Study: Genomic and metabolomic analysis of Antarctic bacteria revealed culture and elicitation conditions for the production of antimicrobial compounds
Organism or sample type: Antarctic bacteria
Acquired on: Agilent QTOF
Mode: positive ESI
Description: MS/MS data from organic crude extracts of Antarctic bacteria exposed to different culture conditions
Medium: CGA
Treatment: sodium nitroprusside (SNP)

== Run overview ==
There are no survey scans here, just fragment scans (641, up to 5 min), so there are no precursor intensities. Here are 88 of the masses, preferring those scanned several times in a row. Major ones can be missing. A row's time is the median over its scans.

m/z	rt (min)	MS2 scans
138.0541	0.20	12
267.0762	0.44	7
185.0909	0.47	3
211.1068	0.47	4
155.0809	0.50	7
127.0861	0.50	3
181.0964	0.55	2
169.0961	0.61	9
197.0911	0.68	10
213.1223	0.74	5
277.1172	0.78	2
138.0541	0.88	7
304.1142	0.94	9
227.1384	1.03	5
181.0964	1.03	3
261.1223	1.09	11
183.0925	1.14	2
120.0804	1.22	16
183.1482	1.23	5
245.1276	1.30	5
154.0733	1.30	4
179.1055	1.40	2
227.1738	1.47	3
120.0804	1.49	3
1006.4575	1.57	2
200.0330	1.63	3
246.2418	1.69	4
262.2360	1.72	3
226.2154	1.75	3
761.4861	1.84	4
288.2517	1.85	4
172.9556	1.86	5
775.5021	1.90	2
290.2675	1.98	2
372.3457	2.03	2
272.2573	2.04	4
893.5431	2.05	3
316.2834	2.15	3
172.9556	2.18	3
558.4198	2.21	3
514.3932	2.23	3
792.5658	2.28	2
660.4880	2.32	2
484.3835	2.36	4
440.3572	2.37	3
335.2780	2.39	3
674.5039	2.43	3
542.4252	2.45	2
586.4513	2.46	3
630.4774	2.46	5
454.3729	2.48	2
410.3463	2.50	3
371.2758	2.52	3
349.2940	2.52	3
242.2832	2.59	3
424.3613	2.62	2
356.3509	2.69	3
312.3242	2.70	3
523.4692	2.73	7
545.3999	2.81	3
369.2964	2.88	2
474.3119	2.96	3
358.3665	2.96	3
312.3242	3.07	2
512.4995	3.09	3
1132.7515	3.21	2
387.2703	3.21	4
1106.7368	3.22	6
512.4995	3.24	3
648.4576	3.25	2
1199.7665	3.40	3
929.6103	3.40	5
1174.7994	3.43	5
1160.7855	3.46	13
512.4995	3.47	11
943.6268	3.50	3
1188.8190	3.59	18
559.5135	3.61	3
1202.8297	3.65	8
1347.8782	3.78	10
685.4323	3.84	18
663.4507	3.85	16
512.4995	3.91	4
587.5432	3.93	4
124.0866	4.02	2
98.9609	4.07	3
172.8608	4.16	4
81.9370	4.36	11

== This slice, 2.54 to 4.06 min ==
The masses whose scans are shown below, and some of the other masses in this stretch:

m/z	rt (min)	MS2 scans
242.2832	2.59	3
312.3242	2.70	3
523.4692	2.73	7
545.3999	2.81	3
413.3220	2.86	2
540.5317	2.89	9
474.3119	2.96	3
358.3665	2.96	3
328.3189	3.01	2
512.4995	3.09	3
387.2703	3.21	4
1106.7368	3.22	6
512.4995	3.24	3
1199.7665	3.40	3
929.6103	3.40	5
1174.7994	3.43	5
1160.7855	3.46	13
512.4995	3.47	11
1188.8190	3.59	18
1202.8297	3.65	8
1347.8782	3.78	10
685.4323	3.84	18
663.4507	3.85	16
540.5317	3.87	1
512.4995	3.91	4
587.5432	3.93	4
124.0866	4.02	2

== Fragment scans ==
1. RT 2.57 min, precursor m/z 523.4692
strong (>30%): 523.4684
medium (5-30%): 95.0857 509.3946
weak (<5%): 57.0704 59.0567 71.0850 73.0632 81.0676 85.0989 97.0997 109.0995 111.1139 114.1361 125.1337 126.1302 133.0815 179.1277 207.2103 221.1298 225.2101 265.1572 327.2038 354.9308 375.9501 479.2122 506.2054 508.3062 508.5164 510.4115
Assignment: Ion formula C33H63O4+; adduct and structure open. This scan alone may not settle the call.

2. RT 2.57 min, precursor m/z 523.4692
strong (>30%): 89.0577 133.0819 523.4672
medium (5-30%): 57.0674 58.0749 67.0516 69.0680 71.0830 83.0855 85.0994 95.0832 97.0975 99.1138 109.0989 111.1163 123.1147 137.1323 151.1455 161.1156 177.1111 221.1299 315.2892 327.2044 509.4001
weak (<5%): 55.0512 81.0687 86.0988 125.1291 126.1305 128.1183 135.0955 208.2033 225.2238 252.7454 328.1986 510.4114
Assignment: Ion formula probably C33H63O4+. This scan alone may not settle the call. Some main peaks are unassigned, so the spectrum may be mixed.

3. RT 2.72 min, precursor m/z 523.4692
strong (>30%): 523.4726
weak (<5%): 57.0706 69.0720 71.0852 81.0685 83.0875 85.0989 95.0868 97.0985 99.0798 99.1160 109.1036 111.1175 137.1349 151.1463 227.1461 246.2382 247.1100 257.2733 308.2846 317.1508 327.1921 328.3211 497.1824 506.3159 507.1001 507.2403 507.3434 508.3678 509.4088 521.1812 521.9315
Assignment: Ion formula probably C33H63O4+. This scan alone may not settle the call.

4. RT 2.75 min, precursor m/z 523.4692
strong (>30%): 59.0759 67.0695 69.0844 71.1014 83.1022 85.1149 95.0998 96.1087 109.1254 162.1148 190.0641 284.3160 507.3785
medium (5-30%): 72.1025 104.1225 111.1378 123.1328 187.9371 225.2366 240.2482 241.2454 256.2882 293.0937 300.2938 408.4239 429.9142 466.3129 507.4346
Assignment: Ion formula C33H63O4+; adduct and structure open. This scan alone may not settle the call.

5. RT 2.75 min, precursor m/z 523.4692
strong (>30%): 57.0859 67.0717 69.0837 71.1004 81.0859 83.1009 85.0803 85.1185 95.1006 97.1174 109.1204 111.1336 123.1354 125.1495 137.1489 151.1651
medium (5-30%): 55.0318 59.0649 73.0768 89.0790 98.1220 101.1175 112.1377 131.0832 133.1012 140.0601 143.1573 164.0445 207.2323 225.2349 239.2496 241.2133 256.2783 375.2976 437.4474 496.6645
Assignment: Ion formula C33H63O4+; adduct and structure open. This scan alone may not settle the call. Some main peaks are unassigned, so the spectrum may be mixed.

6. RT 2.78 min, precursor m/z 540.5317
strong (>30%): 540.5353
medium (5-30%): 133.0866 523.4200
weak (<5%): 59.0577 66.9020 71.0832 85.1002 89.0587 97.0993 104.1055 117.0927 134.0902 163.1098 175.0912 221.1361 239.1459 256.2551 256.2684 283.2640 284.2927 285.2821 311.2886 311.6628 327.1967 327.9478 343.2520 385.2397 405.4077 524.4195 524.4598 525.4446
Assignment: Ion formula C34H70NO3+; adduct and structure open. This scan alone may not settle the call.

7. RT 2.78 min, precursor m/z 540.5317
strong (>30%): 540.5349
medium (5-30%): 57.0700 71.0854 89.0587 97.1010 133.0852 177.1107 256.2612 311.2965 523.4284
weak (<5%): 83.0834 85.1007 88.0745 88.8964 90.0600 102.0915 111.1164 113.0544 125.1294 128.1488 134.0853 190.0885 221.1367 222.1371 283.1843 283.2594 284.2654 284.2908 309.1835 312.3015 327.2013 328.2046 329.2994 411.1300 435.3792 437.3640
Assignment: Ion formula C34H70NO3+; adduct and structure open. This scan alone may not settle the call. (p = 0.97)

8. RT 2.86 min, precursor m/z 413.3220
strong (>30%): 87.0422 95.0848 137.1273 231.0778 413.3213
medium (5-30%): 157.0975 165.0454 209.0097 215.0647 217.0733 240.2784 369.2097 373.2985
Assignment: Ion formula C24H45O5+; adduct and structure open. This scan alone may not settle the call.

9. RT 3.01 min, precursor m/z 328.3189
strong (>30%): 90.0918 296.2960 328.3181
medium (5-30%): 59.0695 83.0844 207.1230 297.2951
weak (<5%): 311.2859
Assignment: Assigned product ions: 296.2960 C19H38NO+, 90.0918 C4H12NO+. Ion formula C20H42NO2+; adduct and structure open. (p = 0.93).
Ranked candidates for C20H41NO2 [M+H]+: N-(3-methoxypropyl)hexadecanamide, CCCCCCCCCCCCCCCC(=O)NCCCOC, p=14% | N-(3-methoxypropyl)-8,13-dimethyltetradecanamide, COCCCNC(=O)CCCCCCC(C)CCCCC(C)C, p=6% | N-(4-hydroxybutyl)hexadecanamide, CCCCCCCCCCCCCCCC(=O)NCCCCO, p=5% | none of these, p=75%

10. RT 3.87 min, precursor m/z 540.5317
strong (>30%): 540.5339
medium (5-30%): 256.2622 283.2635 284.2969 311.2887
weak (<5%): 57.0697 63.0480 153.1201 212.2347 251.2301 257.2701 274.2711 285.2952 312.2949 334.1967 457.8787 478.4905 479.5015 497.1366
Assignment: Ion formula C34H70NO3+; adduct and structure open. This scan alone may not settle the call. (p = 0.93)

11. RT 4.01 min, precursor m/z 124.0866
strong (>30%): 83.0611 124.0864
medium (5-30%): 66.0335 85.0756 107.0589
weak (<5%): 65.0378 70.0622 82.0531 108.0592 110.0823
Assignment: Assigned product ions: 107.0589 C6H7N2+, 85.0756 C4H9N2+, 83.0611 C4H7N2+, 66.0335 C4H4N+. Ion formula C6H10N3+; adduct and structure open. (p = 1.00) Class: Diazines.

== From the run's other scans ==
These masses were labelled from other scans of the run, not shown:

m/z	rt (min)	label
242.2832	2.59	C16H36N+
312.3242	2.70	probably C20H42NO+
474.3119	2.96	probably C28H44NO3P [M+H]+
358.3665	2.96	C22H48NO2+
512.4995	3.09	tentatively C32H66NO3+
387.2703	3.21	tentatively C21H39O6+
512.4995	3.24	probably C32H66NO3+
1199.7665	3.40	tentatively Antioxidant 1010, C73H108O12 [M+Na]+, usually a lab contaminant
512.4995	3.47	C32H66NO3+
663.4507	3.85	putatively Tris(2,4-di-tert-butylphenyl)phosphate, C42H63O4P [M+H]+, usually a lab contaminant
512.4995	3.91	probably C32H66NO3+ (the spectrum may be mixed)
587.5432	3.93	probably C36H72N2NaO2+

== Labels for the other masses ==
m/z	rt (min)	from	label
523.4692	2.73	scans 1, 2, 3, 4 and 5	probably C33H63O4+
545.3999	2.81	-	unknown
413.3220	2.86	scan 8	probably C24H45O5+
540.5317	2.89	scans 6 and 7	probably C34H70NO3+
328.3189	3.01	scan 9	C20H42NO2+
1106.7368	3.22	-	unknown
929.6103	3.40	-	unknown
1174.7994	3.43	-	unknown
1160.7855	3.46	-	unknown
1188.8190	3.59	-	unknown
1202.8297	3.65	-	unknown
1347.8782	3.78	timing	probably [2M+Na]+ of the molecule that gives 663.4507 (putatively Tris(2,4-di-tert-butylphenyl)phosphate), usually a lab contaminant
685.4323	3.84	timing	probably [M+Na]+ of the molecule that gives 663.4507 (putatively Tris(2,4-di-tert-butylphenyl)phosphate), usually a lab contaminant
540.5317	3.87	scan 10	probably C34H70NO3+
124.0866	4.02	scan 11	C6H10N3+

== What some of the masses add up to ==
- At 3.85 min, 3 masses probably come from one molecule, putatively Tris(2,4-di-tert-butylphenyl)phosphate (C42H63O4P), usually a lab contaminant: 663.4507 [M+H]+, 685.4323 [M+Na]+ and 1347.8782 [2M+Na]+.